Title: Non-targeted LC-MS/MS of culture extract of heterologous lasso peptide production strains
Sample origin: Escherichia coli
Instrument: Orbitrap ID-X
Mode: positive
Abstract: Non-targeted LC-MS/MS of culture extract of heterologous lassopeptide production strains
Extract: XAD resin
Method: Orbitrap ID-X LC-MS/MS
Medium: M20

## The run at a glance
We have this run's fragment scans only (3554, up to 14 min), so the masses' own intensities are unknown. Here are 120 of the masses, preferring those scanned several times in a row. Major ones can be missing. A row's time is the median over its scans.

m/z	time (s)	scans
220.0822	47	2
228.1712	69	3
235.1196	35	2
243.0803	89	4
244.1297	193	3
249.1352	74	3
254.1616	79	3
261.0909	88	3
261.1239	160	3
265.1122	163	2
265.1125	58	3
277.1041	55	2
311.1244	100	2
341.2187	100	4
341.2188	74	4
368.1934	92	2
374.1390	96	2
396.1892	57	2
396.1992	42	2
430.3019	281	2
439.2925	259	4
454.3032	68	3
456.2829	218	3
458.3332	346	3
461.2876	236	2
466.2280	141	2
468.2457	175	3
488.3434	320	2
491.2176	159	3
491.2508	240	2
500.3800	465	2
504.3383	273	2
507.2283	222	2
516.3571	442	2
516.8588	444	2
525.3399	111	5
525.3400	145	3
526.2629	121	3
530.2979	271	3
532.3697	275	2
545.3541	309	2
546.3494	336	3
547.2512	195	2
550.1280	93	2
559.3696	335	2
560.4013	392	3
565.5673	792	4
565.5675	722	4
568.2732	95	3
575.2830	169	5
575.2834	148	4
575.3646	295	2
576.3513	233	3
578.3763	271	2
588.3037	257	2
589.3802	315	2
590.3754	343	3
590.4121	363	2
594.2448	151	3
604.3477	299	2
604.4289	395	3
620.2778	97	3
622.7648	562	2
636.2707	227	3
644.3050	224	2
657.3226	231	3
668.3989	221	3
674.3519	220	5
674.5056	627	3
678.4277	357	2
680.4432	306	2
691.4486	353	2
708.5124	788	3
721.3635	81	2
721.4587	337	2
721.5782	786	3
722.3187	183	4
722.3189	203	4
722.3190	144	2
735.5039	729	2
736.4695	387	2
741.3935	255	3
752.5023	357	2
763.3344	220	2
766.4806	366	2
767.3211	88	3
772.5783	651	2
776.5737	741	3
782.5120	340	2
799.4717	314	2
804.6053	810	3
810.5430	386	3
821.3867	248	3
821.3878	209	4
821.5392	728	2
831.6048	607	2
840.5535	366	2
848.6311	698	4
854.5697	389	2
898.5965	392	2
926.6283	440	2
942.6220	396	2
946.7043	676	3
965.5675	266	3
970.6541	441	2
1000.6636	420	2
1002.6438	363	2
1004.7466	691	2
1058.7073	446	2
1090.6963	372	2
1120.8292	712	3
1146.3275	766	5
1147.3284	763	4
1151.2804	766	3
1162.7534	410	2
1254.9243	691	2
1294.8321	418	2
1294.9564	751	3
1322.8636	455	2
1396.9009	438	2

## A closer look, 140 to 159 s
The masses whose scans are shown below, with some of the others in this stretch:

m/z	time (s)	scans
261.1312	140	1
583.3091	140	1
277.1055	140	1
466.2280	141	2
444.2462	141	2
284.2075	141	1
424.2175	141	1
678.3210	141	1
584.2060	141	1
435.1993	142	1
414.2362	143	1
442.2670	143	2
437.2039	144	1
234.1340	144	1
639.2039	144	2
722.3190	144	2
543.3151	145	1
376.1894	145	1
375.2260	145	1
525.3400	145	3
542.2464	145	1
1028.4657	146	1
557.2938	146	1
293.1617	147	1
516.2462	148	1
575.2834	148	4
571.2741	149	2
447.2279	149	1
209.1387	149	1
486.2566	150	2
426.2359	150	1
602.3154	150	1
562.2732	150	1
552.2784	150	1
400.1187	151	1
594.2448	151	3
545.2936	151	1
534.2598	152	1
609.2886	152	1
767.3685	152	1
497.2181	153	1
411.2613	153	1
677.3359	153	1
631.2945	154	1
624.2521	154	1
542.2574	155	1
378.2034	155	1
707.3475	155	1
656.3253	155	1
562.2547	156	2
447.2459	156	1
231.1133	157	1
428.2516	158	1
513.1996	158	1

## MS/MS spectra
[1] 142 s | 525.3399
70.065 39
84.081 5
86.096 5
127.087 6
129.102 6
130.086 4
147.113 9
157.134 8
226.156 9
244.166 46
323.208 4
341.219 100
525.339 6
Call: Ion C25H45N6O6+, likely [M+H]+ of C25H44N6O6; structure open. Class: Polypeptides.
Annotated peaks: 525.339 C25H45N6O6+ (precursor); 341.219 C16H29N4O4+; 323.208 C16H27N4O3+; 244.166 C11H22N3O3+; 226.156 C11H20N3O2+; 157.134 C8H17N2O+; 147.113 C6H15N2O2+; 130.086 C6H12NO2+; 129.102 C6H13N2O+; 127.087 C6H11N2O+; 86.096 C5H12N+; 84.081 C5H10N+; 70.065 C4H8N+
Candidates for C25H44N6O6 [M+H]+, with the chance of each: CCC(C)C(NC(=O)C(C)N)C(=O)N1CCCC1C(=O)N1CCCC1C(=O)NC(CCCCN)C(=O)O (in silico), p=15%; CC(C)CC(NC(=O)C(C)N)C(=O)N1CCCC1C(=O)N1CCCC1C(=O)NC(CCCCN)C(=O)O (in silico), p=9%; something else, p=76%

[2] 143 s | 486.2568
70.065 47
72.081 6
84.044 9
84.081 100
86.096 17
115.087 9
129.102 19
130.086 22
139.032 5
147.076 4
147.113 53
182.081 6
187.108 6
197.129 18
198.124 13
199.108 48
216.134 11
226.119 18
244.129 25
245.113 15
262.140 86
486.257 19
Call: Ion C21H36N5O8+, likely [M+H]+ of C21H35N5O8; structure open. Class: Polypeptides.
Annotated peaks: 486.257 C21H36N5O8+ (precursor); 262.140 C10H20N3O5+; 245.113 C10H17N2O5+; 244.129 C10H18N3O4+; 226.119 C10H16N3O3+; 216.134 C9H18N3O3+; 199.108 C9H15N2O3+; 198.124 C9H16N3O2+; 197.129 C10H17N2O2+; 187.108 C8H15N2O3+; 182.081 C9H12NO3+; 147.113 C6H15N2O2+; 147.076 C5H11N2O3+; 130.086 C6H12NO2+; 129.102 C6H13N2O+; 115.087 C5H11N2O+; 86.096 C5H12N+; 84.081 C5H10N+; 84.044 C4H6NO+; 72.081 C4H10N+; 70.065 C4H8N+

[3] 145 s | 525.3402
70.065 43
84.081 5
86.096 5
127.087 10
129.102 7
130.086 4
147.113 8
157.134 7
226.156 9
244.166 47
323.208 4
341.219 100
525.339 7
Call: Ion C25H45N6O6+, likely [M+H]+ of C25H44N6O6; structure open. Class: Polypeptides.
Annotated peaks: 525.339 C25H45N6O6+ (precursor); 341.219 C16H29N4O4+; 323.208 C16H27N4O3+; 244.166 C11H22N3O3+; 226.156 C11H20N3O2+; 157.134 C8H17N2O+; 147.113 C6H15N2O2+; 130.086 C6H12NO2+; 129.102 C6H13N2O+; 127.087 C6H11N2O+; 86.096 C5H12N+; 84.081 C5H10N+; 70.065 C4H8N+
Candidates for C25H44N6O6 [M+H]+, with the chance of each: CCC(C)C(NC(=O)C(C)N)C(=O)N1CCCC1C(=O)N1CCCC1C(=O)NC(CCCCN)C(=O)O (in silico), p=15%; CC(C)CC(NC(=O)C(C)N)C(=O)N1CCCC1C(=O)N1CCCC1C(=O)NC(CCCCN)C(=O)O (in silico), p=9%; something else, p=76%

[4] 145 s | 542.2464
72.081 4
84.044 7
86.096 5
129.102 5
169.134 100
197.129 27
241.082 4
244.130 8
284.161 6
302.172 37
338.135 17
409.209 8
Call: Ion C23H36N5O10+, likely [M+H]+ of C23H35N5O10; structure open. Class: Polypeptides.
Annotated peaks: 338.135 C15H20N3O6+; 302.172 C13H24N3O5+; 284.161 C13H22N3O4+; 244.130 C10H18N3O4+; 241.082 C10H13N2O5+; 197.129 C10H17N2O2+; 169.134 C9H17N2O+; 129.102 C6H13N2O+; 86.096 C5H12N+; 84.044 C4H6NO+; 72.081 C4H10N+
Candidates for C23H35N5O10 [M+H]+, with the chance of each: CC(C)C(NC(=O)C1CCCN1C(=O)C(CCC(=O)O)NC(=O)C1CCC(=O)N1)C(=O)NC(CO)C(=O)O (in silico), p=10%; something else, p=90%

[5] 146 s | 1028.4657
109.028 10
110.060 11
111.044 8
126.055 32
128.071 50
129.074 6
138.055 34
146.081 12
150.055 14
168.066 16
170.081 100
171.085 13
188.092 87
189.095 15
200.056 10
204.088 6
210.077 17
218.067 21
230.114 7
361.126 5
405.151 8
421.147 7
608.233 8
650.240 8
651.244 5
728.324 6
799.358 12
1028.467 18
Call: Tentative composition C46H66N11O16+. Another ion of the same compound would help confirm this.
Annotated peaks: 1028.467 C46H66N11O16+ (precursor); 230.114 C9H16N3O4+; 200.056 C8H10NO5+; 188.092 C8H14NO4+; 170.081 C8H12NO3+; 168.066 C8H10NO3+; 150.055 C8H8NO2+; 146.081 C6H12NO3+; 138.055 C7H8NO2+; 128.071 C6H10NO2+; 126.055 C6H8NO2+; 111.044 C6H7O2+; 110.060 C6H8NO+; 109.028 C6H5O2+

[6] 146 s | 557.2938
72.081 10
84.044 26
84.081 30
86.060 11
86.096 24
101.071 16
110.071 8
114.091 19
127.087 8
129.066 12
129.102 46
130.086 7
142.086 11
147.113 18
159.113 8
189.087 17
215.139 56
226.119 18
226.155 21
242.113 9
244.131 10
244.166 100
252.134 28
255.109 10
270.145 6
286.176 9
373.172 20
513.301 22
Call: Tentative composition C24H41N6O9+.
Annotated peaks: 373.172 C15H25N4O7+; 286.176 C13H24N3O4+; 270.145 C12H20N3O4+; 255.109 C10H15N4O4+; 252.134 C12H18N3O3+; 244.166 C11H22N3O3+; 242.113 C10H16N3O4+; 226.155 C11H20N3O2+; 226.119 C10H16N3O3+; 215.139 C10H19N2O3+; 189.087 C7H13N2O4+; 159.113 C7H15N2O2+; 147.113 C6H15N2O2+; 142.086 C7H12NO2+; 130.086 C6H12NO2+; 129.102 C6H13N2O+; 129.066 C5H9N2O2+; 127.087 C6H11N2O+; 114.091 C6H12NO+; 110.071 C5H8N3+; 101.071 C4H9N2O+; 86.096 C5H12N+; 86.060 C4H8NO+; 84.081 C5H10N+; 84.044 C4H6NO+; 72.081 C4H10N+

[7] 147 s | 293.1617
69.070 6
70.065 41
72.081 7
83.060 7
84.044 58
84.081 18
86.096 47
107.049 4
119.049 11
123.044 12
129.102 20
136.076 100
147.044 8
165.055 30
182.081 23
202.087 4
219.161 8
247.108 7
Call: Tentative composition C14H21N4O3+. Another ion of the same compound would help confirm this.
Annotated peaks: 247.108 C13H15N2O3+ loss of CH6N2; 219.161 C12H19N4+ loss of C2H2O3; 202.087 C12H12NO2+ loss of C2H9N3O; 182.081 C9H12NO3+; 165.055 C9H9O3+; 147.044 C9H7O2+; 136.076 C8H10NO+; 129.102 C6H13N2O+; 123.044 C7H7O2+; 119.049 C8H7O+; 107.049 C7H7O+; 86.096 C5H12N+; 84.081 C5H10N+; 84.044 C4H6NO+; 83.060 C4H7N2+; 72.081 C4H10N+; 70.065 C4H8N+; 69.070 C5H9+

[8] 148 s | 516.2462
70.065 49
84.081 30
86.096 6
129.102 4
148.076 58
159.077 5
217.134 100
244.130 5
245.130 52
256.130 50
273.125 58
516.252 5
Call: Tentative composition C25H34N5O7+.
Annotated peaks: 256.130 C11H18N3O4+; 217.134 C13H17N2O+; 159.077 C6H11N2O3+; 148.076 C9H10NO+; 129.102 C6H13N2O+; 86.096 C5H12N+; 84.081 C5H10N+; 70.065 C4H8N+

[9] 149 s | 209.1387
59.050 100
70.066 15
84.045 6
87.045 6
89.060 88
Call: By mass alone: 89.060 C4H9O2+, 84.045 C4H6NO+, 70.066 C4H8N+, 59.050 C3H7O+. Possible markers: 89.060 (polyethylene glycol unit), 70.066 (proline immonium). No confident formula. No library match.

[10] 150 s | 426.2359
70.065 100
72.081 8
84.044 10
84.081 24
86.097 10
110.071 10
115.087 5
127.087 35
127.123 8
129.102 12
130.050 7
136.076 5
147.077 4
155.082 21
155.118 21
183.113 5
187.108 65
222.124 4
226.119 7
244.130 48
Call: Ion C19H32N5O6+, likely [M+H]+ of C19H31N5O6; structure open. Class: Polypeptides.
Annotated peaks: 244.130 C10H18N3O4+; 226.119 C10H16N3O3+; 222.124 C11H16N3O2+; 187.108 C8H15N2O3+; 183.113 C9H15N2O2+; 155.118 C8H15N2O+; 155.082 C7H11N2O2+; 147.077 C5H11N2O3+; 136.076 C8H10NO+; 130.050 C5H8NO3+; 129.102 C6H13N2O+; 127.123 C7H15N2+; 127.087 C6H11N2O+; 115.087 C5H11N2O+; 110.071 C5H8N3+; 86.097 C5H12N+; 84.081 C5H10N+; 84.044 C4H6NO+; 72.081 C4H10N+; 70.065 C4H8N+

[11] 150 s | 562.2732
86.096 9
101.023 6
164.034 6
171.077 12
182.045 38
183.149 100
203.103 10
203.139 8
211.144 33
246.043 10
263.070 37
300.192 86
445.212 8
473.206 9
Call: Ion C23H40N5O11+, likely [M+H]+ of C23H39N5O11; structure open. Class: Carboxylic acids and derivatives. A better scan would help confirm this.
Annotated peaks: 300.192 C14H26N3O4+; 263.070 C17H11O3+; 211.144 C11H19N2O2+; 203.139 C9H19N2O3+; 203.103 C8H15N2O4+; 183.149 C10H19N2O+; 182.045 C8H8NO4+; 171.077 C7H11N2O3+; 164.034 C8H6NO3+; 101.023 C4H5O3+; 86.096 C5H12N+

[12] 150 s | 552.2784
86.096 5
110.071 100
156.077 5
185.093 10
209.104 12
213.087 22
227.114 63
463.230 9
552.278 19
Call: Tentative composition C24H38N7O8+. Class: Polypeptides.
Annotated peaks: 552.278 C24H38N7O8+ (precursor); 463.230 C21H31N6O6+ loss of C3H7NO2; 227.114 C9H15N4O3+; 213.087 C9H13N2O4+; 209.104 C9H13N4O2+; 185.093 C8H13N2O3+; 156.077 C6H10N3O2+; 110.071 C5H8N3+; 86.096 C5H12N+

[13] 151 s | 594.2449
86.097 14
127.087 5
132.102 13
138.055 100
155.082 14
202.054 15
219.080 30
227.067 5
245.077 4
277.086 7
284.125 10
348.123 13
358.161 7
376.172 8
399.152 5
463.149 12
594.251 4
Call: Ion C23H40N5O11S+, likely [M+H]+ of C23H39N5O11S; structure open.
Annotated peaks: 594.251 C23H40N5O11S+ (precursor); 463.149 C17H27N4O9S+; 399.152 C16H23N4O8+; 376.172 C15H26N3O8+; 358.161 C15H24N3O7+; 348.123 C13H22N3O6S+; 284.125 C12H18N3O5+; 245.077 C9H13N2O6+; 227.067 C9H11N2O5+; 202.054 C8H12NO3S+; 155.082 C7H11N2O2+; 138.055 C7H8NO2+; 132.102 C6H14NO2+; 127.087 C6H11N2O+; 86.097 C5H12N+

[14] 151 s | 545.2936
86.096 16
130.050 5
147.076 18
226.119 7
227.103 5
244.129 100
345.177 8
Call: Ion C23H41N6O9+, likely [M+H]+ of C23H40N6O9; structure open.
Annotated peaks: 345.177 C14H25N4O6+; 244.129 C10H18N3O4+; 227.103 C10H15N2O4+; 226.119 C10H16N3O3+; 147.076 C5H11N2O3+; 130.050 C5H8NO3+; 86.096 C5H12N+

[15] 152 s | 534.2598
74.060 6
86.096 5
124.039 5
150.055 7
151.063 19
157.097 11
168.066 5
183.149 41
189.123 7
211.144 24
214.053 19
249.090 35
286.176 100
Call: Tentative composition C22H40N5O8S+. A better scan would help confirm this.
Annotated peaks: 286.176 C13H24N3O4+; 214.053 C9H12NO3S+; 211.144 C11H19N2O2+; 189.123 C8H17N2O3+; 183.149 C10H19N2O+; 168.066 C8H10NO3+; 157.097 C7H13N2O2+; 151.063 C8H9NO2+•; 150.055 C8H8NO2+; 124.039 C6H6NO2+; 86.096 C5H12N+; 74.060 C3H8NO+

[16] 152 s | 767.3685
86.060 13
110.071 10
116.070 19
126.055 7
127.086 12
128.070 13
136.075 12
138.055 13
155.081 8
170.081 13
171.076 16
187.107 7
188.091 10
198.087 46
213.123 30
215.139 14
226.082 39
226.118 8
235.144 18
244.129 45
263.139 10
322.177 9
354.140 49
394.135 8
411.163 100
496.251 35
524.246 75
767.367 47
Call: By mass alone: 171.076 C7H11N2O3+, 128.070 C6H10NO2+, 127.086 C6H11N2O+, 126.055 C6H8NO2+, 116.070 C5H10NO2+, 110.071 C5H8N3+, 86.060 C4H8NO+. No confident formula. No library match.

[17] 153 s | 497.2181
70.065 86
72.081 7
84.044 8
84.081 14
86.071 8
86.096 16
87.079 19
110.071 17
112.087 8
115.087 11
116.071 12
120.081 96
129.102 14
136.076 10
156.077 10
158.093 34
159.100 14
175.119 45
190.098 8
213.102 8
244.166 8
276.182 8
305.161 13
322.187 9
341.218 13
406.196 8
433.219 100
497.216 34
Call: By mass alone: 158.093 C6H12N3O2+, 156.077 C6H10N3O2+, 136.076 C8H10NO+, 129.102 C6H13N2O+, 120.081 C8H10N+, 116.071 C5H10NO2+, 115.087 C5H11N2O+, 112.087 C5H10N3+, 110.071 C5H8N3+, 86.096 C5H12N+, 86.071 C3H8N3+, 84.081 C5H10N+, 84.044 C4H6NO+, 72.081 C4H10N+, 70.065 C4H8N+. Possible markers: 120.081 (phenylalanine immonium), 110.071 (histidine immonium), 86.096 (leucine or isoleucine immonium). Ranked ion formulas (unconfirmed): C21H33N6O6S+, score 0.15. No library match.

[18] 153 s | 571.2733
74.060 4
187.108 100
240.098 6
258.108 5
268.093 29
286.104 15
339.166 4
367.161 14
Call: Ion C24H39N6O10+, likely [M+H]+ of C24H38N6O10; structure open.
Annotated peaks: 286.104 C11H16N3O6+; 268.093 C11H14N3O5+; 258.108 C10H16N3O5+; 240.098 C10H14N3O4+; 187.108 C8H15N2O3+; 74.060 C3H8NO+

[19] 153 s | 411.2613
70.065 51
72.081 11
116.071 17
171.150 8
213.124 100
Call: Likely CC(C)C(N)C(=O)NC(C(=O)N1CCCC1C(=O)N1CCCC1C(=O)O)C(C)C or a close isomer (C20H34N4O5, [M+H]+). Class: Polypeptides.
Annotated peaks: 213.124 C10H17N2O3+; 171.150 C9H19N2O+; 116.071 C5H10NO2+; 72.081 C4H10N+; 70.065 C4H8N+

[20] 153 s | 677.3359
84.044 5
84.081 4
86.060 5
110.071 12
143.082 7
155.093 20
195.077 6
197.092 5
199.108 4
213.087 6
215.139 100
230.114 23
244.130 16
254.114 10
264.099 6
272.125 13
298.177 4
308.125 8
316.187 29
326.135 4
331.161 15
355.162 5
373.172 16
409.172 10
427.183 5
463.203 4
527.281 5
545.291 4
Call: By mass alone: 155.093 C6H11N4O+, 143.082 C6H11N2O2+, 110.071 C5H8N3+, 86.060 C4H8NO+, 84.044 C4H6NO+. No confident formula. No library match.

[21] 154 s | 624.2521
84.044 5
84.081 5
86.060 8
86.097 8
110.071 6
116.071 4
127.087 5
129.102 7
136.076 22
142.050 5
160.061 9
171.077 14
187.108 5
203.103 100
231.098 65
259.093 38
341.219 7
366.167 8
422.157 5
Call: By mass alone: 171.077 C7H11N2O3+, 160.061 C6H10NO4+, 142.050 C6H8NO3+, 136.076 C8H10NO+, 129.102 C6H13N2O+, 127.087 C6H11N2O+, 110.071 C5H8N3+, 86.097 C5H12N+, 86.060 C4H8NO+, 84.081 C5H10N+. Possible markers: 136.076 (tyrosine immonium). Ranked ion formulas (unconfirmed): C27H38N5O12+, score 0.14. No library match.

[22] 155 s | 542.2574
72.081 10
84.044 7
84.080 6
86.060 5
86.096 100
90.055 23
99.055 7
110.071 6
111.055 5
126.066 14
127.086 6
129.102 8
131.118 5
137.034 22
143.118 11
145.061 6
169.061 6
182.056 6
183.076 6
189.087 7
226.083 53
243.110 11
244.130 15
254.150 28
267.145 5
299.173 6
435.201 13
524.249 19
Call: By mass alone: 169.061 C7H9N2O3+, 145.061 C5H9N2O3+, 143.118 C7H15N2O+, 131.118 C6H15N2O+, 129.102 C6H13N2O+, 127.086 C6H11N2O+, 126.066 C5H8N3O+, 111.055 C5H7N2O+, 110.071 C5H8N3+, 99.055 C4H7N2O+, 90.055 C3H8NO2+, 86.096 C5H12N+, 86.060 C4H8NO+, 84.080 C5H10N+, 84.044 C4H6NO+, 72.081 C4H10N+. Possible markers: 86.096 (leucine or isoleucine immonium). No confident formula. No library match.

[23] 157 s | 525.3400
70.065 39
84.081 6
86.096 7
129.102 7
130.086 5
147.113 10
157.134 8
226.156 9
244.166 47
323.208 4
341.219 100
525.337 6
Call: Ion C25H45N6O6+, likely [M+H]+ of C25H44N6O6; structure open. Class: Polypeptides.
Annotated peaks: 525.337 C25H45N6O6+ (precursor); 341.219 C16H29N4O4+; 323.208 C16H27N4O3+; 244.166 C11H22N3O3+; 226.156 C11H20N3O2+; 157.134 C8H17N2O+; 147.113 C6H15N2O2+; 130.086 C6H12NO2+; 129.102 C6H13N2O+; 86.096 C5H12N+; 84.081 C5H10N+; 70.065 C4H8N+
Candidates for C25H44N6O6 [M+H]+, with the chance of each: CCC(C)C(NC(=O)C(C)N)C(=O)N1CCCC1C(=O)N1CCCC1C(=O)NC(CCCCN)C(=O)O (in silico), p=15%; CC(C)CC(NC(=O)C(C)N)C(=O)N1CCCC1C(=O)N1CCCC1C(=O)NC(CCCCN)C(=O)O (in silico), p=9%; something else, p=76%

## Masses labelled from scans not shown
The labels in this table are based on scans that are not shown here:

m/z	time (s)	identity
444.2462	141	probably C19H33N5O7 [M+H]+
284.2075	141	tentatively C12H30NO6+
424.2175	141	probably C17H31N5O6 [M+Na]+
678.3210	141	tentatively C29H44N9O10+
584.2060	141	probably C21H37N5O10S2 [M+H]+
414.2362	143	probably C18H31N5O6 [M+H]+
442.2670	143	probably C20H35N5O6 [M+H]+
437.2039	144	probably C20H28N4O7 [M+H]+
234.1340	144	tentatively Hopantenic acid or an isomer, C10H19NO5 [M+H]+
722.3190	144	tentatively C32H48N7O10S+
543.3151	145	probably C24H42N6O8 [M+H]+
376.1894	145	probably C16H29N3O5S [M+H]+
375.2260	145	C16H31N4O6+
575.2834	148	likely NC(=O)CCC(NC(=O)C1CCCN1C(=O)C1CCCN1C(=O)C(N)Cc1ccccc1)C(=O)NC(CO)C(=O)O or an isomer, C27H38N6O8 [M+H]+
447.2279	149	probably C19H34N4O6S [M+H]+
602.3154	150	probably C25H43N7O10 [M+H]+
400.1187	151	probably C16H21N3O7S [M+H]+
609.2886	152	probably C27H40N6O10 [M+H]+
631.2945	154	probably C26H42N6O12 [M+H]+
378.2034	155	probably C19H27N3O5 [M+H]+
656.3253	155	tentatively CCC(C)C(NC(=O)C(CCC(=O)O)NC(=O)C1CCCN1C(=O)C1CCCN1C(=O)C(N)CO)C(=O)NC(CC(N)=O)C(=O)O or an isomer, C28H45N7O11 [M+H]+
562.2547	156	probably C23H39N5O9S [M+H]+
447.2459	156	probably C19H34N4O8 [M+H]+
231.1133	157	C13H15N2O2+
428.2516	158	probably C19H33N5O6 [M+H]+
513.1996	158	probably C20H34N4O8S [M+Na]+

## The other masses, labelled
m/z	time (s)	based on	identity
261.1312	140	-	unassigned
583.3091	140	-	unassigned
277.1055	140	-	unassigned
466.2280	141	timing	probably [M+Na]+ of the molecule that gives 444.2462 (C19H33N5O7)
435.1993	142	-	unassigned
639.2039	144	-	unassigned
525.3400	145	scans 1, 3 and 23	probably C25H44N6O6 [M+H]+
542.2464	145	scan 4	probably C23H35N5O10 [M+H]+
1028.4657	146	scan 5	tentatively C46H66N11O16+
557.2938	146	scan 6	tentatively C24H41N6O9+
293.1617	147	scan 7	tentatively C14H21N4O3+
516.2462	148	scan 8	tentatively C25H34N5O7+
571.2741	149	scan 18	probably C24H38N6O10 [M+H]+
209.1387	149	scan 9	unassigned
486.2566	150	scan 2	probably C21H35N5O8 [M+H]+
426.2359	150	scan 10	probably C19H31N5O6 [M+H]+
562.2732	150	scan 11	probably C23H39N5O11 [M+H]+
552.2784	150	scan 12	tentatively C24H38N7O8+
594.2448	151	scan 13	probably C23H39N5O11S [M+H]+
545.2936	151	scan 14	probably C23H40N6O9 [M+H]+
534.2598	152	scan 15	tentatively C22H40N5O8S+
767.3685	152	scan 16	unassigned
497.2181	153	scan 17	unassigned
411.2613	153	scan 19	likely CC(C)C(N)C(=O)NC(C(=O)N1CCCC1C(=O)N1CCCC1C(=O)O)C(C)C or an isomer, C20H34N4O5 [M+H]+
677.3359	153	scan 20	unassigned
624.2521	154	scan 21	unassigned
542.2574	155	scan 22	unassigned
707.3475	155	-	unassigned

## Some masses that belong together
- At 141 s, 2 masses probably come from one molecule, C19H33N5O7: 444.2462 [M+H]+ and 466.2280 [M+Na]+.